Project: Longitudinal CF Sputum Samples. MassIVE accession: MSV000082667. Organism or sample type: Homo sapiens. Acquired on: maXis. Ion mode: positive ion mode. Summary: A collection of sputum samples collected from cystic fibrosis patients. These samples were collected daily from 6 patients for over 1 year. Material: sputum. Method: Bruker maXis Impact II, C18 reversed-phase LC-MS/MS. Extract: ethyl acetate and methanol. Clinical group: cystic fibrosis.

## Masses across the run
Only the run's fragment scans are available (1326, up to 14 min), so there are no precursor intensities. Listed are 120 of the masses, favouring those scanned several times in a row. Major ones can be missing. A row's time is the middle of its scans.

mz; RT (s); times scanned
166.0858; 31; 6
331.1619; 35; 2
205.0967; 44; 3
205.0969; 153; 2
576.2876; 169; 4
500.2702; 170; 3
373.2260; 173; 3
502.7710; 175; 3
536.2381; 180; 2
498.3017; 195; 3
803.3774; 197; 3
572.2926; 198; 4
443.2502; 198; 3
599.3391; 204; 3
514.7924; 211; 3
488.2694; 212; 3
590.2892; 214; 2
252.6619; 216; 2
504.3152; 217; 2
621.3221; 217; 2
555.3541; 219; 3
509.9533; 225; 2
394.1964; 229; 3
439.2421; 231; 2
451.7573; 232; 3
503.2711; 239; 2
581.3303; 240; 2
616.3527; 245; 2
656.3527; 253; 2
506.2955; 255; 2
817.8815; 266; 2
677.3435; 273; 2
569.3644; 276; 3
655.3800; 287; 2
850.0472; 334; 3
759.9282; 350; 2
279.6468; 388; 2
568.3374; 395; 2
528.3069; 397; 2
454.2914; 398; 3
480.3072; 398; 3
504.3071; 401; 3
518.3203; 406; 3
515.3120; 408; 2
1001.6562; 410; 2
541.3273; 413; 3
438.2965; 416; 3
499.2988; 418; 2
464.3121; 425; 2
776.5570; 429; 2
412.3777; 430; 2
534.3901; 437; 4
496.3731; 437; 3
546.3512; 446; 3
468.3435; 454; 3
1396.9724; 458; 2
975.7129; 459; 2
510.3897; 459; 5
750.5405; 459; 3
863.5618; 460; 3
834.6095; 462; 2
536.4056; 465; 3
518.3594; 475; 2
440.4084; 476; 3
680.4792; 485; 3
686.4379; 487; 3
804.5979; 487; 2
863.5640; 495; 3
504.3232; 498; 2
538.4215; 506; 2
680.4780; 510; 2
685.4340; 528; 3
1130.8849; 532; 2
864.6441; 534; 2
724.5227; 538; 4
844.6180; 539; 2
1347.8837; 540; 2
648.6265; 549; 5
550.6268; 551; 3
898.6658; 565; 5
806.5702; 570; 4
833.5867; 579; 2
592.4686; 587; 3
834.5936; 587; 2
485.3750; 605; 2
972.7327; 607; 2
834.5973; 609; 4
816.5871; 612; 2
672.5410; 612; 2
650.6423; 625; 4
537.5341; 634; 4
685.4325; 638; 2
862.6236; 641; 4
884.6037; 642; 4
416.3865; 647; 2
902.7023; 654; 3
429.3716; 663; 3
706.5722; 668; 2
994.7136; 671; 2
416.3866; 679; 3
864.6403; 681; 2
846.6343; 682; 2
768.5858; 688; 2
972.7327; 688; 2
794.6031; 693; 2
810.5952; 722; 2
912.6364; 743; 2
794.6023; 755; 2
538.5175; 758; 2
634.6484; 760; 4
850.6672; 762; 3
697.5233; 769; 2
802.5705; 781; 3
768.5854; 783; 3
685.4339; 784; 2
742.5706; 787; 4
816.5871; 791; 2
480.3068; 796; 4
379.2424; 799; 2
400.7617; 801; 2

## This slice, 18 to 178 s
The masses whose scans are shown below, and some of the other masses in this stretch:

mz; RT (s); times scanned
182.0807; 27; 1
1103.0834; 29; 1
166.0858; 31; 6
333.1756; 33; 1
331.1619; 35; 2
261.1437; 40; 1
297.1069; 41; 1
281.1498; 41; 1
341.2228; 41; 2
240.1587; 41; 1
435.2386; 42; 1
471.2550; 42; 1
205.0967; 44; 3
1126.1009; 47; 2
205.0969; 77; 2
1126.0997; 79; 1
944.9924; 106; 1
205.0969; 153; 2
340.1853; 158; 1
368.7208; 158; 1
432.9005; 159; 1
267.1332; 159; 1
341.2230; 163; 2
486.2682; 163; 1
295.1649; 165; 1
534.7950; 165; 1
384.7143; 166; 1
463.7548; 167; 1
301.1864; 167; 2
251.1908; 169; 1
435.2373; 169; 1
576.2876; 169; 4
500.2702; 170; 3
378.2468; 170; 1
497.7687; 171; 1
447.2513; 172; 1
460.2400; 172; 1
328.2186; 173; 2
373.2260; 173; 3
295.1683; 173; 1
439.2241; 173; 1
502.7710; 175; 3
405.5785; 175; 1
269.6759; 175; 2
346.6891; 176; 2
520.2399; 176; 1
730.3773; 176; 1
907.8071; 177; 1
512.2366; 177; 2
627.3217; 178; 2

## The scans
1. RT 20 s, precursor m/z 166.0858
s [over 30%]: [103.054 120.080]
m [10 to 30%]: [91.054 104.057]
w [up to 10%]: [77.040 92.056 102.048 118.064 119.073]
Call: Formula C9H11NO2, ion [M+H]+. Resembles Phenylalanine (c1(CC(N)C(=O)O)ccccc1) but not peak for peak; possibly an isomer.
Peak assignments:
- 120.080: C8H10N+ loss of CH2O2
- 103.054: C8H7+ loss of CH5NO2
- 91.054: C7H7+ loss of C2H5NO2

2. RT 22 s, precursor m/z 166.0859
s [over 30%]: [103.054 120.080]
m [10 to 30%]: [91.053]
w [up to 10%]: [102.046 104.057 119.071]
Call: Tentatively Phenylalanine, NC(Cc1ccccc1)C(=O)O (C9H11NO2, [M+H]+). (p = 0.67).
Peak assignments:
- 120.080: C8H10N+ loss of CH2O2
- 103.054: C8H7+ loss of CH5NO2
- 91.053: C7H7+ loss of C2H5NO2
Ranked candidates for C9H11NO2 [M+H]+:
- Phenylalanine, NC(Cc1ccccc1)C(=O)O, p=67%
- none of these, p=33%

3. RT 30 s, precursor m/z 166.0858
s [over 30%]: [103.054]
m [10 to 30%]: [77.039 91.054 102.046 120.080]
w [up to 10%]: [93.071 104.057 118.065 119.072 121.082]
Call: Tentative: Phenylalanine (C9H11NO2, [M+H]+), NC(Cc1ccccc1)C(=O)O, or a close isomer.
Peak assignments:
- 120.080: C8H10N+ loss of CH2O2
- 118.065: C8H8N+ loss of CH4O2
- 103.054: C8H7+ loss of CH5NO2
- 102.046: C8H6+•
- 93.071: C7H9+ loss of C2H3NO2
- 91.054: C7H7+ loss of C2H5NO2
- 77.039: C6H5+ loss of C3H7NO2

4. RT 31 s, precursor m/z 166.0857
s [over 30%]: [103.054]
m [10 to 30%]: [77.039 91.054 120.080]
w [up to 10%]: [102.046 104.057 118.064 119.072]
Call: Level 3: C9H11NO2 | [M+H]+ | Phenylalanine or isomer | NC(Cc1ccccc1)C(=O)O.
Peak assignments:
- 120.080: C8H10N+ loss of CH2O2
- 118.064: C8H8N+ loss of CH4O2
- 103.054: C8H7+ loss of CH5NO2
- 91.054: C7H7+ loss of C2H5NO2
- 77.039: C6H5+ loss of C3H7NO2

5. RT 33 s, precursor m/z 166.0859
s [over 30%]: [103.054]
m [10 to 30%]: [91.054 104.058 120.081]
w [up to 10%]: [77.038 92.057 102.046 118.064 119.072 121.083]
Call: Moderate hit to Phenylalanine, NC(Cc1ccccc1)C(=O)O; C9H11NO2 as [M+H]+. The formula is firmer than the structure.
Peak assignments:
- 120.081: C8H10N+ loss of CH2O2
- 118.064: C8H8N+ loss of CH4O2
- 103.054: C8H7+ loss of CH5NO2
- 91.054: C7H7+ loss of C2H5NO2
- 77.038: C6H5+ loss of C3H7NO2

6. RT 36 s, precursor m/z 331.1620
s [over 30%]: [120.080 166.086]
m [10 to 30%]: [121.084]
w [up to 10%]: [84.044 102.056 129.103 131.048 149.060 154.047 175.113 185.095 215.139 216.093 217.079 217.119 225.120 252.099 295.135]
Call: Ion formula probably C16H24N2NaO4+. A better scan would help confirm this. (p = 0.69).
Peak assignments:
- 185.095: C13H13O+
- 166.086: C9H12NO2+
- 154.047: C5H9NNaO3+
- 149.060: C9H9O2+
- 131.048: C9H7O+
- 120.080: C8H10N+
Ranked candidates for C16H24N2O4 [M+Na]+:
- Bestatin, CC(C)CC(NC(=O)C(O)C(N)Cc1ccccc1)C(=O)O, p=21%
- none of these, p=79%

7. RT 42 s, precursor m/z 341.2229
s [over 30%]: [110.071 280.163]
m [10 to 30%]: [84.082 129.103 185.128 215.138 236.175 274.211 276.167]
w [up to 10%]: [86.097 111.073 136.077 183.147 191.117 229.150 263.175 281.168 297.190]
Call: Low-mass fragments fit 110.071 C5H8N3+, 86.097 C5H12N+. Possible markers: 110.071 (histidine immonium).

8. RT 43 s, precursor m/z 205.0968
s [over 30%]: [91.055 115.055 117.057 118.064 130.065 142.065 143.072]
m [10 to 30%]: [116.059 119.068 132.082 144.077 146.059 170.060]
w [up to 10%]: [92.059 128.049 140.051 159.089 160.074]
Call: [M+H]+, C11H12N2O2, NC(Cc1c[nH]c2ccccc12)C(=O)O, Tryptophan [level 2].
Peak assignments:
- 170.060: C11H8NO+ loss of H2O + NH3
- 146.059: C9H8NO+ loss of C2H5NO
- 143.072: C10H9N+•
- 142.065: C10H8N+ loss of CH5NO2
- 130.065: C9H8N+ indolylmethyl (quinolinium)
- 128.049: C9H6N+ loss of C2H7NO2
- 118.064: C8H8N+ from *c1c[nH]c2ccccc12
- 117.057: C8H7N+•
- 115.055: C9H7+ loss of C2H6N2O2
- 91.055: C7H7+

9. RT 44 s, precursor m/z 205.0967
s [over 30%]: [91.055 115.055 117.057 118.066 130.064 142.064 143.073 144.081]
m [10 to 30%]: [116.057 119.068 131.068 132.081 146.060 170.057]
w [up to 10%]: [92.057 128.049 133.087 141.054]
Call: Level 2: Tryptophan | C11H12N2O2 | [M+H]+ | NC(Cc1c[nH]c2ccccc12)C(=O)O.
Peak assignments:
- 146.060: C9H8NO+ loss of C2H5NO
- 144.081: C10H10N+ loss of CH3NO2
- 143.073: C10H9N+•
- 142.064: C10H8N+ loss of CH5NO2
- 132.081: C9H10N+ from *Cc1c[nH]c2ccccc12
- 130.064: C9H8N+ indolylmethyl (quinolinium)
- 128.049: C9H6N+ loss of C2H7NO2
- 118.066: C8H8N+ from *c1c[nH]c2ccccc12
- 117.057: C8H7N+•
- 115.055: C9H7+ loss of C2H6N2O2
- 91.055: C7H7+

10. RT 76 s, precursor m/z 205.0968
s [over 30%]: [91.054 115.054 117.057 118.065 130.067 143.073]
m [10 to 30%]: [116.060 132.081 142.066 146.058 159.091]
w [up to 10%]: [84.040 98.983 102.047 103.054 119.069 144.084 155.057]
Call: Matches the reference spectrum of Tryptophan. Formula C11H12N2O2, ion [M+H]+, structure NC(Cc1c[nH]c2ccccc12)C(=O)O.
Peak assignments:
- 159.091: C10H11N2+ tryptophan immonium
- 143.073: C10H9N+•
- 132.081: C9H10N+ from *Cc1c[nH]c2ccccc12
- 118.065: C8H8N+ from *c1c[nH]c2ccccc12
- 117.057: C8H7N+•
- 115.054: C9H7+ loss of C2H6N2O2
- 103.054: C8H7+
- 91.054: C7H7+

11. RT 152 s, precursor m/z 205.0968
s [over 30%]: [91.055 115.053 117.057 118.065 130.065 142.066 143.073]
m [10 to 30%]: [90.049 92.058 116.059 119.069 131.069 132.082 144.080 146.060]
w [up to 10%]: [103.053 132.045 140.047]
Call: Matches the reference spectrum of Tryptophan. Formula C11H12N2O2, ion [M+H]+, structure [nH]1cc(CC(N)C(=O)O)c2ccccc12.
Peak assignments:
- 146.060: C9H8NO+ loss of C2H5NO
- 144.080: C10H10N+ loss of CH3NO2
- 143.073: C10H9N+•
- 130.065: C9H8N+ indolylmethyl (quinolinium)
- 118.065: C8H8N+ from *c1c[nH]c2ccccc12
- 117.057: C8H7N+•
- 115.053: C9H7+ loss of C2H6N2O2
- 91.055: C7H7+

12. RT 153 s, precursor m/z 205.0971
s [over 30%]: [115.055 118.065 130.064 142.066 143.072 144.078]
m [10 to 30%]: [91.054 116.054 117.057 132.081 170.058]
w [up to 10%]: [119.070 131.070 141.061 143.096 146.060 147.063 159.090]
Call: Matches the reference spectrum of Tryptophan. Formula C11H12N2O2, ion [M+H]+, structure NC(Cc1c[nH]c2ccccc12)C(=O)O.
Peak assignments:
- 159.090: C10H11N2+ tryptophan immonium
- 146.060: C9H8NO+ loss of C2H5NO
- 143.072: C10H9N+•
- 142.066: C10H8N+ loss of CH5NO2
- 132.081: C9H10N+ from *Cc1c[nH]c2ccccc12
- 130.064: C9H8N+ indolylmethyl (quinolinium)
- 118.065: C8H8N+ from *c1c[nH]c2ccccc12
- 115.055: C9H7+ loss of C2H6N2O2
- 91.054: C7H7+

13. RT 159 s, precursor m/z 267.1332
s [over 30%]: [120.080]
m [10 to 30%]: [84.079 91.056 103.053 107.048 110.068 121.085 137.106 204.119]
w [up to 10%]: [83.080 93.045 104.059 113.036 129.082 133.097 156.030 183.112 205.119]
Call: C13H19N2O4+; most likely C13H18N2O4 as [M+H]+. No structure assigned. (p = 0.97).
Peak assignments:
- 183.112: C9H15N2O2+ loss of C4H4O2
- 133.097: C5H13N2O2+
- 120.080: C8H10N+
- 107.048: C7H7O+
- 103.053: C8H7+
- 93.045: C5H5N2+

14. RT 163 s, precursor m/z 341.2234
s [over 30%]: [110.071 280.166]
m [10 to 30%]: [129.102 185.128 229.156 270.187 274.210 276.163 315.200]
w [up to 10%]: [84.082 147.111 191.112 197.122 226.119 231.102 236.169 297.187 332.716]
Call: Low-mass fragments fit 129.102 C6H13N2O+, 110.071 C5H8N3+. Possible markers: 110.071 (histidine immonium).

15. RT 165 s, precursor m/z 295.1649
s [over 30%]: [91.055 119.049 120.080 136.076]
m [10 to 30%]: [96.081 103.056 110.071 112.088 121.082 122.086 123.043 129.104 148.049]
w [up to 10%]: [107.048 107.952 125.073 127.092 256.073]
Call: C15H23N2O4+; most likely C15H22N2O4 as [M+H]+. No structure assigned. (p = 0.90).
Peak assignments:
- 136.076: C8H10NO+
- 120.080: C8H10N+
- 119.049: C8H7O+
- 96.081: C6H10N+

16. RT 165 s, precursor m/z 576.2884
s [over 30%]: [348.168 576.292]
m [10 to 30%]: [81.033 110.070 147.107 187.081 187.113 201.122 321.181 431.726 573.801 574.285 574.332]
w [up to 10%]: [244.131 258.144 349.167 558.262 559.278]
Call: Low-mass fragments fit 81.033 C5H5O+.

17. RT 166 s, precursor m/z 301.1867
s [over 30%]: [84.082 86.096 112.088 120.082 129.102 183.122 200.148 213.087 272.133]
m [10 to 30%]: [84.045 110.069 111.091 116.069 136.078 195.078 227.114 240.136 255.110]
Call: Low-mass fragments fit 129.102 C6H13N2O+, 111.091 C6H11N2+, 86.096 C5H12N+, 84.045 C4H6NO+. Possible markers: 86.096 (leucine or isoleucine immonium), 84.045 (glutamate or glutamine fragment).

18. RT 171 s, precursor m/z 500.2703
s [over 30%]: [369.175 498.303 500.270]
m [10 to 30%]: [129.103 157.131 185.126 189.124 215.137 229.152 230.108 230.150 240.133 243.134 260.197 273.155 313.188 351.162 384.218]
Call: Low-mass fragments fit 129.103 C6H13N2O+.

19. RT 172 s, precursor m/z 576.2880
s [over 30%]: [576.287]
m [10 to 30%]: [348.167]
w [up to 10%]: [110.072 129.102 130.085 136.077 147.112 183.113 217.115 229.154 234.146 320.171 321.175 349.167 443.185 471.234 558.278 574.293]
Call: Neutral losses: H2O to 558.278. Low-mass fragments fit 147.112 C6H15N2O2+, 129.102 C6H13N2O+.

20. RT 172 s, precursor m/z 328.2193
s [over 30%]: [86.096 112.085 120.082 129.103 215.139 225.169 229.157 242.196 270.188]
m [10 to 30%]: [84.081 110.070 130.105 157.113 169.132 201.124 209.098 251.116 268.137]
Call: Low-mass fragments fit 110.070 C5H8N3+, 86.096 C5H12N+. Possible markers: 110.070 (histidine immonium).

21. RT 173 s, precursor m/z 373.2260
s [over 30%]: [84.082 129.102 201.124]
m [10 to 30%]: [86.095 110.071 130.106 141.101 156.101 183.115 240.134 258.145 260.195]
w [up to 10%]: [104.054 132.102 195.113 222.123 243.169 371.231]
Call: Low-mass fragments fit 129.102 C6H13N2O+, 110.071 C5H8N3+.

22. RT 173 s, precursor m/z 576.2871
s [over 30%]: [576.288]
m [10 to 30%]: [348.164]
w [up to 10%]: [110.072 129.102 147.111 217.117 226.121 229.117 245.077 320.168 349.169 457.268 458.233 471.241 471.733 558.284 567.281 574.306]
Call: Low-mass fragments fit 129.102 C6H13N2O+.

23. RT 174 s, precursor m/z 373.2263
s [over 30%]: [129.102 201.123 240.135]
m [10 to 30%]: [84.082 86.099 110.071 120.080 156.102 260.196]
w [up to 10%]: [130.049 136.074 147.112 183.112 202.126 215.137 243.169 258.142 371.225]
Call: Low-mass fragments fit 156.102 C8H14NO2+, 147.112 C6H15N2O2+, 130.049 C5H8NO3+, 129.102 C6H13N2O+, 120.080 C8H10N+, 110.071 C5H8N3+. Possible markers: 120.080 (phenylalanine immonium), 110.071 (histidine immonium).

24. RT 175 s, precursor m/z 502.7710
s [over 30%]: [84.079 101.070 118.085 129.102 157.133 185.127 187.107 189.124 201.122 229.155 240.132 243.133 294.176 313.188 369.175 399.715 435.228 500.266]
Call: Low-mass fragments fit 129.102 C6H13N2O+, 101.070 C4H9N2O+.

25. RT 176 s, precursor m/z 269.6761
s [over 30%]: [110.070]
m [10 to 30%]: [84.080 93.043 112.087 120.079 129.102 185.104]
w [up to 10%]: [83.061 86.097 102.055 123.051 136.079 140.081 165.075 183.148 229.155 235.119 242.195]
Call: No confident match or formula.

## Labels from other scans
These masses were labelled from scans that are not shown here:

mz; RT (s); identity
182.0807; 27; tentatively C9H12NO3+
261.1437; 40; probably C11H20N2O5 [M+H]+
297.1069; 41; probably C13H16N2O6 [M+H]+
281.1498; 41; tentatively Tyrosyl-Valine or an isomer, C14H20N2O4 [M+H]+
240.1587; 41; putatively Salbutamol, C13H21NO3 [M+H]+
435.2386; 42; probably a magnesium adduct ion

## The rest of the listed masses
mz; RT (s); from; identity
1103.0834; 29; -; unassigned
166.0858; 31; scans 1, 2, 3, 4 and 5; tentatively Phenylalanine or an isomer, C9H11NO2 [M+H]+
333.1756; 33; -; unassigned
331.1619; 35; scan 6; tentatively C16H24N2NaO4+
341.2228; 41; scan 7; unassigned
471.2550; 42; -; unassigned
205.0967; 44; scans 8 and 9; putatively Tryptophan, C11H12N2O2 [M+H]+
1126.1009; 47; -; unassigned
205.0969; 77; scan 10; putatively Tryptophan, C11H12N2O2 [M+H]+
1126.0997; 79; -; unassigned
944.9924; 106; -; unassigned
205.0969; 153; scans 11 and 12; putatively Tryptophan, C11H12N2O2 [M+H]+
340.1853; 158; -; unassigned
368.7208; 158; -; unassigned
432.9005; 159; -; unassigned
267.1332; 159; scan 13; probably C13H18N2O4 [M+H]+
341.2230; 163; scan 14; unassigned
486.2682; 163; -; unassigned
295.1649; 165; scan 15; probably C15H22N2O4 [M+H]+
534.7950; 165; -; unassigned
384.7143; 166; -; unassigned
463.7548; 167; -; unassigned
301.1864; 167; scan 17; unassigned
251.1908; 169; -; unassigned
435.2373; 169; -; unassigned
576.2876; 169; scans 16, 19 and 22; unassigned
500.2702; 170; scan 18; unassigned
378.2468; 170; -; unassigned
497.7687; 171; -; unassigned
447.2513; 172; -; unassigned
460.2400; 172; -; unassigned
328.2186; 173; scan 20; unassigned
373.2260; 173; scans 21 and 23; unassigned
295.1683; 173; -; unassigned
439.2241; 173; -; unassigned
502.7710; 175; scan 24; unassigned
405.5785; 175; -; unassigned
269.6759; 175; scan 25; unassigned
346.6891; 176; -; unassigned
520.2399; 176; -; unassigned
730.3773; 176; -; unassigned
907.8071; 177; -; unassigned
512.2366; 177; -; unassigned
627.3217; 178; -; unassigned